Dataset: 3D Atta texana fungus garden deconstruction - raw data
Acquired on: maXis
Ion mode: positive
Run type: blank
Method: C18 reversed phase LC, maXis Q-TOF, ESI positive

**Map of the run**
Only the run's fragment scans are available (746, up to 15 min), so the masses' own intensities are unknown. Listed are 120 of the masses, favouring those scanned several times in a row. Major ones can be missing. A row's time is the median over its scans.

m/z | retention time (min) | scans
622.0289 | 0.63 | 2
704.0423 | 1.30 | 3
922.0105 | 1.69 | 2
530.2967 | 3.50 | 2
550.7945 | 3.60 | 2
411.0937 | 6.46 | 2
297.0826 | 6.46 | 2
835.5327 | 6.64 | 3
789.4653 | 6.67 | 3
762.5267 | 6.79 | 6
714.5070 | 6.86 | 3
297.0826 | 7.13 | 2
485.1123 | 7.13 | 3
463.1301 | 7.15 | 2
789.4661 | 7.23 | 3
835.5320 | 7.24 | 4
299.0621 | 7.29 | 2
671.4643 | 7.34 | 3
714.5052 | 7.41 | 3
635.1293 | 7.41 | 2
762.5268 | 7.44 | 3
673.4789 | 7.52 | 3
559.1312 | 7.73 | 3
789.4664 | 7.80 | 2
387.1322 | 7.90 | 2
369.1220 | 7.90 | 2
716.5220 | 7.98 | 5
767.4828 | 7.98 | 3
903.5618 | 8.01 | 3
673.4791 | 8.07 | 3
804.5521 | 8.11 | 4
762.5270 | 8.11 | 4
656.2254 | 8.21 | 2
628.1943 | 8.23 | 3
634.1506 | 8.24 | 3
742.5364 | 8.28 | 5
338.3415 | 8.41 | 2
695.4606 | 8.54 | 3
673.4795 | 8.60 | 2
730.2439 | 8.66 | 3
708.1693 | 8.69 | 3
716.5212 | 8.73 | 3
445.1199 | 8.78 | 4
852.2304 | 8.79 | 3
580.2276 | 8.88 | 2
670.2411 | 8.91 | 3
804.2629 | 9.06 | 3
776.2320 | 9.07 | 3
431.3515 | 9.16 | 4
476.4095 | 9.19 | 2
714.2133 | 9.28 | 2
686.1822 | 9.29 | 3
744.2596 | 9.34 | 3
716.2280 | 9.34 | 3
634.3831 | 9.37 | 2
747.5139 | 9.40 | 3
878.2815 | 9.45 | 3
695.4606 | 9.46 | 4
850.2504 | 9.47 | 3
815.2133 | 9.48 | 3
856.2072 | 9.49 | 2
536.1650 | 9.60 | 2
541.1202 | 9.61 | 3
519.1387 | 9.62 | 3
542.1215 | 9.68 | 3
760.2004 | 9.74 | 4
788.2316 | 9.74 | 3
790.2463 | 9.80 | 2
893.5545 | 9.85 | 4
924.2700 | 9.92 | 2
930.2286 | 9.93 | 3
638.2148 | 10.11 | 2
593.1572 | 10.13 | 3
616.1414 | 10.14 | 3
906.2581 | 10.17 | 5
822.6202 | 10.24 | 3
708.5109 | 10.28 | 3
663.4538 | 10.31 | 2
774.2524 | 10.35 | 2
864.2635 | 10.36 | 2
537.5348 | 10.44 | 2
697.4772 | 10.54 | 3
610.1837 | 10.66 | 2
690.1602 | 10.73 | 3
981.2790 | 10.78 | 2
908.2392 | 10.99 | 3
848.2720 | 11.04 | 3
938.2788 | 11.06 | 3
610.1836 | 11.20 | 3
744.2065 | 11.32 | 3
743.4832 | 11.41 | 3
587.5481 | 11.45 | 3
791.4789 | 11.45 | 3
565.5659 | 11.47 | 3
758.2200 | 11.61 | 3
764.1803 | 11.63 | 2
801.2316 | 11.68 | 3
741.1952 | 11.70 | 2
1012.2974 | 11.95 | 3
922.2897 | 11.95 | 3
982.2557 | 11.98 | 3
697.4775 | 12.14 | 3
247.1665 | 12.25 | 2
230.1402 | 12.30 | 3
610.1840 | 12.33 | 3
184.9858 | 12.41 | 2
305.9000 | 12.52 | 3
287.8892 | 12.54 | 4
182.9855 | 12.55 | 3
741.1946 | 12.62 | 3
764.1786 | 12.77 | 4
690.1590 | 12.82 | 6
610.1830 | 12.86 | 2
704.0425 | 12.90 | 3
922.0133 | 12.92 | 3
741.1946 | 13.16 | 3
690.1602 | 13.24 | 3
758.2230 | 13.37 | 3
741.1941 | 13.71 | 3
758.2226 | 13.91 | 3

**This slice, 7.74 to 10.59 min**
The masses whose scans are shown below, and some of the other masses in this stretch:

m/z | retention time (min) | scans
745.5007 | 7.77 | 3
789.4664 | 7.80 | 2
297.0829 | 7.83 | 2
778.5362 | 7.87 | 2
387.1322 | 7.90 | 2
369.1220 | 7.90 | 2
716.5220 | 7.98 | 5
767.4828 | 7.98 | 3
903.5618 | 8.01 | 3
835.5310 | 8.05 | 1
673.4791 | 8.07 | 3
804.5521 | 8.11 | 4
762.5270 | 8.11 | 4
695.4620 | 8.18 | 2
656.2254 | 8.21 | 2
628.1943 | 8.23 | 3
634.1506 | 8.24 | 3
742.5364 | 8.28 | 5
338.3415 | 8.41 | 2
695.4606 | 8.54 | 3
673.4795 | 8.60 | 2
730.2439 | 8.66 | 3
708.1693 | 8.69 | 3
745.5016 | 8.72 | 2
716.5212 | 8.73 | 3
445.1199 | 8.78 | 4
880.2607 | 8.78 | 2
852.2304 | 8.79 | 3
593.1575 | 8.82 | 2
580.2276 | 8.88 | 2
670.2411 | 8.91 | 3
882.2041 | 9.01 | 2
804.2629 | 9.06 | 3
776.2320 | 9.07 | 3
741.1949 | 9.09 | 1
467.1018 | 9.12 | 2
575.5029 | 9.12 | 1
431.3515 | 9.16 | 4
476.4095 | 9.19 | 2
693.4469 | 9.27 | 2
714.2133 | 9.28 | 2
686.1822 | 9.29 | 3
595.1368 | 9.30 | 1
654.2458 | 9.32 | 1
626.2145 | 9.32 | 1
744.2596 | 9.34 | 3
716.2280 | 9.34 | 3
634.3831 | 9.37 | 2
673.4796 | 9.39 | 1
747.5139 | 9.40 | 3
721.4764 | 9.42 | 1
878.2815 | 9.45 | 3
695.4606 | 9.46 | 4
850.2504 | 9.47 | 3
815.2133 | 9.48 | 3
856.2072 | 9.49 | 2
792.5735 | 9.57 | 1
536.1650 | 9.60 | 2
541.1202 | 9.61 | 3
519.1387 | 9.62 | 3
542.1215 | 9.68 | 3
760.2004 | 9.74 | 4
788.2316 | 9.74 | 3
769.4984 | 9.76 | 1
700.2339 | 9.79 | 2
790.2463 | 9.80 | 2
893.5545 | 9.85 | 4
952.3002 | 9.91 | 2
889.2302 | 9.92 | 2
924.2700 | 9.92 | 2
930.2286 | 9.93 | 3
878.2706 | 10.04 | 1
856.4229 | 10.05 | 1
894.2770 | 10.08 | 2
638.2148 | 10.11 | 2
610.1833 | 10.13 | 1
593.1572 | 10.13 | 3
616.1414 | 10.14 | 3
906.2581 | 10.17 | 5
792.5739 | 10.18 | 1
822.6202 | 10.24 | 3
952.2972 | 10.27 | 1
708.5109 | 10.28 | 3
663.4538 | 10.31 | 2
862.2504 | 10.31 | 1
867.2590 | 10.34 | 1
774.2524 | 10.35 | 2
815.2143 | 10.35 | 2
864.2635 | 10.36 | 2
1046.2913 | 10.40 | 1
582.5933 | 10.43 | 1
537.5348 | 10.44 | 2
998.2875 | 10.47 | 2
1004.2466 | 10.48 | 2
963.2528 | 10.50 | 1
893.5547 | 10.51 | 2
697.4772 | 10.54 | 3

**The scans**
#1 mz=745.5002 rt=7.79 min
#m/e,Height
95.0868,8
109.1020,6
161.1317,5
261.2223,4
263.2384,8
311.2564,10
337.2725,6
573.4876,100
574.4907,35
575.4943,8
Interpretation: Likely formula C40H73O10P ([M+H]+, ion C40H74O10P+). Confidence 0.95. Likely class: Glycerophospholipids.
Peak formulas, by exact mass:
- 109.1020 C8H13+
- 161.1317 C12H17+
- 311.2564 C19H35O3+
- 337.2725 C21H37O3+
- 573.4876 C37H65O4+

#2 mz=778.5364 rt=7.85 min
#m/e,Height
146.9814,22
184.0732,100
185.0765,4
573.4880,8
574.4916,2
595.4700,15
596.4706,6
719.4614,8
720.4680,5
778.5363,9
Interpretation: [M+H]+ of PC 36:6, C44H76NO8P. Confidence 0.99.
Peak formulas, by exact mass:
- 184.0732 C5H15NO4P+
- 573.4880 C37H65O4+
- 719.4614 C41H68O8P+ (loss of C3H9N)
- 778.5363 C44H77NO8P+ precursor

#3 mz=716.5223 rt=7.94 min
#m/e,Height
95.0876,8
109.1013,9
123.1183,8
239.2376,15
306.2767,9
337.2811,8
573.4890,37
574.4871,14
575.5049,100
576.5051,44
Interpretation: The ion is C39H75NO8P+. Confidence 1.00. Likely class: Glycerophospholipids.
Peak formulas, by exact mass:
- 109.1013 C8H13+
- 239.2376 C16H31O+
- 573.4890 C37H65O4+
- 575.5049 C37H67O4+

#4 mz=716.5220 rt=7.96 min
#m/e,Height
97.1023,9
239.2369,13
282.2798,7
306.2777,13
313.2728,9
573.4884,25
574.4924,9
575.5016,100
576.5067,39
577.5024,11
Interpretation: The ion is C39H75NO8P+. Confidence 0.99. Likely class: Glycerophospholipids.
Peak formulas, by exact mass:
- 239.2369 C16H31O+
- 282.2798 C18H36NO+
- 306.2777 C20H36NO+
- 313.2728 C19H37O3+
- 573.4884 C37H65O4+
- 575.5016 C37H67O4+

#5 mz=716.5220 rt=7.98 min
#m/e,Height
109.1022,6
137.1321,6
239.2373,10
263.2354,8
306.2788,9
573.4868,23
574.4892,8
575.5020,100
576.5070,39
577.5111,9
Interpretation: [M+H]+ of PE 34:2, C39H74NO8P (rule-based lipid annotation).
Peak formulas, by exact mass:
- 137.1321 C10H17+
- 239.2373 C16H31O+
- 263.2354 C18H31O+
- 306.2788 C20H36NO+
- 573.4868 C37H65O4+
- 575.5020 C37H67O4+

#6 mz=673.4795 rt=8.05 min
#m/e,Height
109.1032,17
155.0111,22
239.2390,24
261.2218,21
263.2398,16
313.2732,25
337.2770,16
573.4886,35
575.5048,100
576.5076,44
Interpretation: Likely formula C37H69O8P ([M+H]+, ion C37H70O8P+). Confidence 0.93. Likely class: Glycerophospholipids.
Peak formulas, by exact mass:
- 155.0111 C3H8O5P+
- 261.2218 C18H29O+
- 313.2732 C19H37O3+
- 573.4886 C37H65O4+
- 575.5048 C37H67O4+ (loss of H3PO4)

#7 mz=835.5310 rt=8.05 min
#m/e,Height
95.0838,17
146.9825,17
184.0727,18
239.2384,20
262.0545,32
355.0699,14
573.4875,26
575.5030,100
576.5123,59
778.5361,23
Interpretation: Likely formula C43H79O13P ([M+H]+, ion C43H80O13P+). Confidence 0.84. Likely class: Glycerophospholipids.
Peak formulas, by exact mass:
- 573.4875 C37H65O4+
- 575.5030 C37H67O4+
- 576.5123 C37H68O4+•

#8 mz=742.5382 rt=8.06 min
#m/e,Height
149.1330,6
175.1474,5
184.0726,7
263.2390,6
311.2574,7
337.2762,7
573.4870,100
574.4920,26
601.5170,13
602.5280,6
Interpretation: The ion is C41H77NO8P+. Confidence 0.98. Likely class: Glycerophospholipids.
Peak formulas, by exact mass:
- 149.1330 C11H17+
- 175.1474 C13H19+
- 184.0726 C5H15NO4P+
- 311.2574 C19H35O3+
- 573.4870 C37H65O4+
- 601.5170 C39H69O4+
- 602.5280 C35H73NO4P+

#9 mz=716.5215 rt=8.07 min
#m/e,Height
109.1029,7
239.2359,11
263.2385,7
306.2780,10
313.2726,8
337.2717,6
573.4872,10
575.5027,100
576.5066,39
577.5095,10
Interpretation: [M+H]+ of PE 34:2, C39H74NO8P (rule-based lipid annotation).
Peak formulas, by exact mass:
- 239.2359 C16H31O+
- 306.2780 C20H36NO+
- 313.2726 C19H37O3+
- 337.2717 C21H37O3+
- 573.4872 C37H65O4+
- 575.5027 C37H67O4+

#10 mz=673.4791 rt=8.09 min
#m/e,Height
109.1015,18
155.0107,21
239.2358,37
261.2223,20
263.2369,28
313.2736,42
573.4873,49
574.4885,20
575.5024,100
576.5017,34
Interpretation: Likely formula C37H69O8P ([M+H]+, ion C37H70O8P+). Confidence 0.99. Likely class: Glycerophospholipids.
Peak formulas, by exact mass:
- 109.1015 C8H13+
- 155.0107 C3H8O5P+
- 239.2358 C16H31O+
- 261.2223 C18H29O+
- 263.2369 C18H31O+
- 313.2736 C19H37O3+
- 573.4873 C37H65O4+
- 575.5024 C37H67O4+ (loss of H3PO4)

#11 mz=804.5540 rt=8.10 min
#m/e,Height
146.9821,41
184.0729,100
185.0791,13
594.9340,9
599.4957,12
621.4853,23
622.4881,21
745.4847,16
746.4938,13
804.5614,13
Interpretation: Likely the lipid PC 38:7 (C46H78NO8P, [M+H]+). Confidence 0.84.
Peak formulas, by exact mass:
- 184.0729 C5H15NO4P+
- 804.5614 C46H79NO8P+ precursor

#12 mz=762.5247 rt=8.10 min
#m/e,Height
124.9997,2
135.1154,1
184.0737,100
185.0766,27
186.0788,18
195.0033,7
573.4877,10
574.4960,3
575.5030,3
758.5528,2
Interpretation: Likely formula C40H76NO10P ([M+H]+, ion C40H77NO10P+). Confidence 0.96. Likely class: Glycerophospholipids.
Peak formulas, by exact mass:
- 184.0737 C5H15NO4P+
- 573.4877 C37H65O4+

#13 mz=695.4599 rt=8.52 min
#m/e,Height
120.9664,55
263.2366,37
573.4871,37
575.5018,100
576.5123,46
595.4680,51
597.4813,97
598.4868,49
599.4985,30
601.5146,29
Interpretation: Likely formula C37H69O8P ([M+Na]+, ion C37H69NaO8P+).

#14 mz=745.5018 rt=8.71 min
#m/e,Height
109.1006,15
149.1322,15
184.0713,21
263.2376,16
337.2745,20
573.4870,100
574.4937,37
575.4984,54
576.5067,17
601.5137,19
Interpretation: Likely formula C40H73O10P ([M+H]+, ion C40H74O10P+). Confidence 0.97. Likely class: Glycerophospholipids.
Peak formulas, by exact mass:
- 109.1006 C8H13+
- 149.1322 C11H17+
- 263.2376 C18H31O+
- 337.2745 C21H37O3+
- 573.4870 C37H65O4+
- 574.4937 C37H66O4+•

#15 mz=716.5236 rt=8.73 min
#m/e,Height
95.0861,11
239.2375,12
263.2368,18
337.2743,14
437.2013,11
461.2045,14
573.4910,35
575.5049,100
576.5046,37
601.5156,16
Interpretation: The ion is C39H75NO8P+. Confidence 0.99. Likely class: Glycerophospholipids.
Peak formulas, by exact mass:
- 95.0861 C7H11+
- 239.2375 C16H31O+
- 263.2368 C18H31O+
- 337.2743 C21H37O3+
- 575.5049 C37H67O4+

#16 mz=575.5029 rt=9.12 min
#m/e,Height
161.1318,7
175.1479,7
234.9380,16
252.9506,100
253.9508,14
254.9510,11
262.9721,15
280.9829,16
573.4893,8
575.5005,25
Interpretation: Fragments with one fitting formula: 161.1318 C12H17+.

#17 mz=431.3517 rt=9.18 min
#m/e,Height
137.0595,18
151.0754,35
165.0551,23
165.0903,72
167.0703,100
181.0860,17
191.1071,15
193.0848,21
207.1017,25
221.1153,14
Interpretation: Tentative composition C28H47O3+. Confidence 0.72.
Peak formulas, by exact mass:
- 137.0595 C8H9O2+
- 151.0754 C9H11O2+
- 165.0551 C9H9O3+
- 165.0903 C10H13O2+
- 167.0703 C9H11O3+
- 181.0860 C10H13O3+
- 191.1071 C12H15O2+
- 193.0848 C11H13O3+
- 207.1017 C12H15O3+

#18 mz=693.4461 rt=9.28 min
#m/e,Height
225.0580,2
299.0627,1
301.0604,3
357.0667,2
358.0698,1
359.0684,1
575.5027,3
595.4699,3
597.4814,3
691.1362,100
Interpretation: Tentative composition C37H67NaO8P+.

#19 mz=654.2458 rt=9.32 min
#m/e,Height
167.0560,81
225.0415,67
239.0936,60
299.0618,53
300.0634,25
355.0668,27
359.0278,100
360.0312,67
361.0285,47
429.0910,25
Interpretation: Reads as siloxane background ion. Confidence 0.95.

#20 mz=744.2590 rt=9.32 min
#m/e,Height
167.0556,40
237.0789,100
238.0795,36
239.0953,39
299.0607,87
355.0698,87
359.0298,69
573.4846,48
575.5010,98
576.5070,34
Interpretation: Reads as siloxane background ion. Confidence 0.95.

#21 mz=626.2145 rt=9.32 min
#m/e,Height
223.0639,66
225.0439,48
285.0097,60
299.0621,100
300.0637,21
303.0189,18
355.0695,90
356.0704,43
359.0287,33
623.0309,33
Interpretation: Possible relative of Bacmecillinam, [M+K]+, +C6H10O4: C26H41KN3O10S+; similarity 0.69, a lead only.

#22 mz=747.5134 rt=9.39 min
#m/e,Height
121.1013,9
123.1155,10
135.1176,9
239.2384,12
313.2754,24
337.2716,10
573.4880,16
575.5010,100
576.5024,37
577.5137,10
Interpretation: Likely formula C40H75O10P ([M+H]+, ion C40H76O10P+). Confidence 0.93. Likely class: Glycerophospholipids.
Peak formulas, by exact mass:
- 121.1013 C9H13+
- 135.1176 C10H15+
- 573.4880 C37H65O4+
- 575.5010 C37H67O4+

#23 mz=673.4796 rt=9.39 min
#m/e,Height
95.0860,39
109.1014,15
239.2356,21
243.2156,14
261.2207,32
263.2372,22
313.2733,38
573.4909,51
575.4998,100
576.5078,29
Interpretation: Tentative composition C37H70O8P+. Confidence 0.85. Likely class: Glycerophospholipids.
Peak formulas, by exact mass:
- 95.0860 C7H11+
- 109.1014 C8H13+
- 239.2356 C16H31O+
- 261.2207 C18H29O+
- 263.2372 C18H31O+
- 313.2733 C19H37O3+
- 576.5078 C37H68O4+•

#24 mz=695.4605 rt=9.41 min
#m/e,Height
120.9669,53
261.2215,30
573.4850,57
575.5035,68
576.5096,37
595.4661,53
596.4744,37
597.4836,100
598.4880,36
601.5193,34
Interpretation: Likely formula C37H69O8P ([M+Na]+, ion C37H69NaO8P+). Confidence 0.94. Likely class: Glycerophospholipids.
Peak formulas, by exact mass:
- 261.2215 C18H29O+
- 573.4850 C35H66NaO4+
- 597.4836 C37H66NaO4+ (loss of H3PO4)

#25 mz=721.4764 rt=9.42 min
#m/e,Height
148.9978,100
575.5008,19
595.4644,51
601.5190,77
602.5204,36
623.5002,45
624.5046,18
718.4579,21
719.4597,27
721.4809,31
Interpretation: Likely the lipid PA 36:3 (C39H71O8P, [M+Na]+). Confidence 0.75.
Peak formulas, by exact mass:
- 148.9978 C2H7NaO4P+
- 601.5190 C37H70NaO4+
- 623.5002 C39H68NaO4+ (loss of H3PO4)
- 721.4809 C39H71NaO8P+ precursor

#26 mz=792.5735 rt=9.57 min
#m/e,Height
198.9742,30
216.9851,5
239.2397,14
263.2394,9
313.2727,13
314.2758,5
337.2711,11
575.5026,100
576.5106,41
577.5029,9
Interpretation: Tentative composition C42H83NO10P+. Confidence 0.62.
Peak formulas, by exact mass:
- 313.2727 C19H37O3+
- 575.5026 C37H67O4+
- 577.5029 C33H69O7+

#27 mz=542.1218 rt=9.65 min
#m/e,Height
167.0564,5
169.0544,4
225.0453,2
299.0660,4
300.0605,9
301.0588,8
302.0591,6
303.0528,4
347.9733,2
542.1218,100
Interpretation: Not annotated.

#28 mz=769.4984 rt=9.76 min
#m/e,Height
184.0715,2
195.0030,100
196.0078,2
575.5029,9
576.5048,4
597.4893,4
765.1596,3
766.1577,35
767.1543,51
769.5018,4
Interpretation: Tentative composition C40H75NaO10P+.
Peak formulas, by exact mass:
- 195.0030 C3H9NaO6P+
- 769.5018 C40H75NaO10P+ precursor

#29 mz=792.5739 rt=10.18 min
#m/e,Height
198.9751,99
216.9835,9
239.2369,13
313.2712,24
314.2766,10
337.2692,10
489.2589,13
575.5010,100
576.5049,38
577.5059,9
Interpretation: Tentative composition C42H83NO10P+. Confidence 0.62.
Peak formulas, by exact mass:
- 239.2369 C16H31O+
- 575.5010 C37H67O4+

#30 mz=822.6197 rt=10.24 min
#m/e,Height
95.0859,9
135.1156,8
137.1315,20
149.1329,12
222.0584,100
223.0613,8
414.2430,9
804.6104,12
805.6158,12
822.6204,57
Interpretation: Precursor loses H2O to 804.6104. Fragments with one fitting formula: 149.1329 C11H17+, 95.0859 C7H11+.

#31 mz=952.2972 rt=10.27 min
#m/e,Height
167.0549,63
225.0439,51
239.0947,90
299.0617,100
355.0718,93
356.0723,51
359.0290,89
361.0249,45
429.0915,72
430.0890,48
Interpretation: Reads as siloxane background ion. Confidence 0.95.

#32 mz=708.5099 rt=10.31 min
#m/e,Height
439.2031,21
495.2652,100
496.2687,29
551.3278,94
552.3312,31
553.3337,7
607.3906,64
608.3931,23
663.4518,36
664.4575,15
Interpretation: Precursor loses C2H7N to 663.4518. Candidate ion formulas, none certain: C37H76NO7P2+ 0.21.

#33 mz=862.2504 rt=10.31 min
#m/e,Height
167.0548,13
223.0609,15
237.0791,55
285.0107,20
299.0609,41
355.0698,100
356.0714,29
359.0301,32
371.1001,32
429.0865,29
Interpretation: Reads as siloxane background ion. Confidence 0.95.

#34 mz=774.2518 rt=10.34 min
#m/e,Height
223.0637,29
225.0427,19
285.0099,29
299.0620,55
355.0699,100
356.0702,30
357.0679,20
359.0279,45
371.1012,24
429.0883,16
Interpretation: Reads as siloxane background ion. Confidence 0.95.

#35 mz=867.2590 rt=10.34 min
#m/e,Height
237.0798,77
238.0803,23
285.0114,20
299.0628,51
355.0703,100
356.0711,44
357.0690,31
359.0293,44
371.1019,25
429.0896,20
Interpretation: Reads as siloxane background ion. Confidence 0.95.

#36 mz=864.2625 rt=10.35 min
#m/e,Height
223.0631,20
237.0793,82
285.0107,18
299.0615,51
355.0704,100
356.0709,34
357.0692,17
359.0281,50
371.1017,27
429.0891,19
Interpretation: Reads as siloxane background ion. Confidence 0.95.

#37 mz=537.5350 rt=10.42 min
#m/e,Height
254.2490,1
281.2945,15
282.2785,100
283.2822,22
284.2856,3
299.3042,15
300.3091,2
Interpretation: Tentatively N-[2-(hexadecanoylamino)ethyl]hexadecanamide, CCCCCCCCCCCCCCCC(=O)NCCNC(=O)CCCCCCCCCCCCCCC or a related isomer (C34H68N2O2, [M+H]+). Confidence 0.68. Likely class: Fatty Acyls.
Peak formulas, by exact mass:
- 281.2945 C18H37N2+
- 282.2785 C18H36NO+
- 299.3042 C18H39N2O+

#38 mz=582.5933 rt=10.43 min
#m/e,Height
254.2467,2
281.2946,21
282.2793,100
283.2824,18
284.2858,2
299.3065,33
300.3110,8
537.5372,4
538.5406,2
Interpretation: Likely formula C36H72N2O2 ([M+NH4]+, ion C36H76N3O2+). Confidence 0.70.
Peak formulas, by exact mass:
- 281.2946 C18H37N2+
- 282.2793 C18H36NO+
- 299.3065 C18H39N2O+
- 537.5372 C34H69N2O2+ (loss of C2H7N)
Structure candidates for C36H72N2O2 [M+NH4]+, most likely first:
- N-[2-(hexadecanoylamino)ethyl]octadecanamide, CCCCCCCCCCCCCCCCCC(=O)NCCNC(=O)CCCCCCCCCCCCCCC 0.48
- other 0.52

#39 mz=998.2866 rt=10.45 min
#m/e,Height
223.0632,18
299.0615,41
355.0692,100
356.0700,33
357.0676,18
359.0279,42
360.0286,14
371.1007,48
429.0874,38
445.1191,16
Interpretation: Reads as siloxane background ion. Confidence 0.95.

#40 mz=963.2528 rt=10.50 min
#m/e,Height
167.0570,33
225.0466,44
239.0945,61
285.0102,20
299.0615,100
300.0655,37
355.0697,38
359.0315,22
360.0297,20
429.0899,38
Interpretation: Reads as siloxane background ion. Confidence 0.95.

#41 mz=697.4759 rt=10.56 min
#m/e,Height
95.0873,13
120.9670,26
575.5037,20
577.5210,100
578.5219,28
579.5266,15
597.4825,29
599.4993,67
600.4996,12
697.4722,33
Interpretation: The ion is C37H71NaO8P+.

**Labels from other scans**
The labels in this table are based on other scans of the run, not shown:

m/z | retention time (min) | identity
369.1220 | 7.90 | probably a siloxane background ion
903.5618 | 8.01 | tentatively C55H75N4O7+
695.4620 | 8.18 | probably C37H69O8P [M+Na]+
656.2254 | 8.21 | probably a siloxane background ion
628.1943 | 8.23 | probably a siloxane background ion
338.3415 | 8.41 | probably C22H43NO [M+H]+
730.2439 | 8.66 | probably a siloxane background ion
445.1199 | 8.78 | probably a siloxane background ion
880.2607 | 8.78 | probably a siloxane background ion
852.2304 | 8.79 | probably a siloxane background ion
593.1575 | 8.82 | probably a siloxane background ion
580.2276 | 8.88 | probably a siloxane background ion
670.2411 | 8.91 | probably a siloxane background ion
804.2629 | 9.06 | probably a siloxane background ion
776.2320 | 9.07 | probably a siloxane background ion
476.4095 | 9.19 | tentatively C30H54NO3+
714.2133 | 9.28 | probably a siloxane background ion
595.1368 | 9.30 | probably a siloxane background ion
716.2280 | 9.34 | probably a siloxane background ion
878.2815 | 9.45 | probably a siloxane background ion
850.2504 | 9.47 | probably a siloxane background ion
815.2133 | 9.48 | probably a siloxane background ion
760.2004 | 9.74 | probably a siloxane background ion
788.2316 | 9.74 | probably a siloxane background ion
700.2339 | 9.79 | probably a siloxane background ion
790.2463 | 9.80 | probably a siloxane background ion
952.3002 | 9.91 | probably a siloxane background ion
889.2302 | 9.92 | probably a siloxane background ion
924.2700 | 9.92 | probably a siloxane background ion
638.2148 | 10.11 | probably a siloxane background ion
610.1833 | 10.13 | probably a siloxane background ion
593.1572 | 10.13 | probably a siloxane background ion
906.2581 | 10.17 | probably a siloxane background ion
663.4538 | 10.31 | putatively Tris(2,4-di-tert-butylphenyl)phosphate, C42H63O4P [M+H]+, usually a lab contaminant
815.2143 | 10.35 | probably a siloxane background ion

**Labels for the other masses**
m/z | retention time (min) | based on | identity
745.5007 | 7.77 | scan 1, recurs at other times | probably C40H73O10P [M+H]+ (perhaps background, or a peak's tail)
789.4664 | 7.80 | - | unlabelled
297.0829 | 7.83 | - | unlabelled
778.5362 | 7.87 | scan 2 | PC 36:6, C44H76NO8P [M+H]+
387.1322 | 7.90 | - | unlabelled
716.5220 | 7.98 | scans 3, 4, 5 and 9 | PE 34:2, C39H74NO8P [M+H]+
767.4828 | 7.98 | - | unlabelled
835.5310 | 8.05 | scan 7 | probably C43H79O13P [M+H]+
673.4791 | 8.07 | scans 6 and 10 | probably C37H69O8P [M+H]+
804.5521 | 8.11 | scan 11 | likely PC 38:7, C46H78NO8P [M+H]+
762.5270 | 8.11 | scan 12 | probably C40H76NO10P [M+H]+
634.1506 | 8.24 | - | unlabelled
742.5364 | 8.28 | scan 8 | C41H77NO8P+
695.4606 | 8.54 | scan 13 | probably C37H69O8P [M+Na]+
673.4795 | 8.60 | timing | probably [M+H]+ of the molecule that gives 695.4606 (C37H69O8P)
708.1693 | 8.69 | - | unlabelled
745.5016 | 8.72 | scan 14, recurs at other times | probably C40H73O10P [M+H]+ (perhaps background, or a peak's tail)
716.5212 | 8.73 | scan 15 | C39H75NO8P+
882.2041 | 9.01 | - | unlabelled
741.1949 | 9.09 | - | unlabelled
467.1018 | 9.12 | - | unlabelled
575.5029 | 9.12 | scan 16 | unlabelled
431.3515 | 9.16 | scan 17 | tentatively C28H47O3+
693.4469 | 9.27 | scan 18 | tentatively C37H67NaO8P+
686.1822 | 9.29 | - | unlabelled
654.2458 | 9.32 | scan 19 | probably a siloxane background ion
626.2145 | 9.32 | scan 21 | unlabelled
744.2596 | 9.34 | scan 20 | probably a siloxane background ion
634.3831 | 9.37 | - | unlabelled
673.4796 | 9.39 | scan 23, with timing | probably [M+H]+ of the molecule that gives 695.4606 (C37H69O8P)
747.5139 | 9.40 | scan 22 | probably C40H75O10P [M+H]+
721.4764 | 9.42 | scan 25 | likely PA 36:3, C39H71O8P [M+Na]+
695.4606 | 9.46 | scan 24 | probably C37H69O8P [M+Na]+
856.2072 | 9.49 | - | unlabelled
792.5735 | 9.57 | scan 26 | tentatively C42H83NO10P+
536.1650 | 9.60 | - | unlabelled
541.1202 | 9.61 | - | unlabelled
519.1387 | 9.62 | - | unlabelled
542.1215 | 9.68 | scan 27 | unlabelled
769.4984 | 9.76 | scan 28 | tentatively C40H75NaO10P+
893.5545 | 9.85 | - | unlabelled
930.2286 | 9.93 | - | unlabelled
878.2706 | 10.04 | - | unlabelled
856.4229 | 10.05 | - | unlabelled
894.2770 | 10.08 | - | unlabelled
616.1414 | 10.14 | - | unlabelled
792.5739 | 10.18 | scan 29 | tentatively C42H83NO10P+
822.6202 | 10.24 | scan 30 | unlabelled
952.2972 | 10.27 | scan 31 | probably a siloxane background ion
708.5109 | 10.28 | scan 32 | unlabelled
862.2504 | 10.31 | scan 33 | probably a siloxane background ion
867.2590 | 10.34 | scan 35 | probably a siloxane background ion
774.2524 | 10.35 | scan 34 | probably a siloxane background ion
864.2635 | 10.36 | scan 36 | probably a siloxane background ion
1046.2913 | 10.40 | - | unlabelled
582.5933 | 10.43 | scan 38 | probably C36H72N2O2 [M+NH4]+
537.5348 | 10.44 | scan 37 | tentatively N-[2-(hexadecanoylamino)ethyl]hexadecanamide or an isomer, C34H68N2O2 [M+H]+, usually a lab contaminant
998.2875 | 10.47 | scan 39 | probably a siloxane background ion
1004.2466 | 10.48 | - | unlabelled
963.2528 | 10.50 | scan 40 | probably a siloxane background ion
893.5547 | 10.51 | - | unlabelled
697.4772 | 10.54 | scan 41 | probably C37H71NaO8P+

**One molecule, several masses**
- At 8.54 min, 2 masses probably come from one molecule, C37H69O8P: 695.4606 [M+Na]+ and 673.4795 [M+H]+.
- At 9.46 min, 2 masses probably come from one molecule, C37H69O8P: 695.4606 [M+Na]+ and 673.4796 [M+H]+.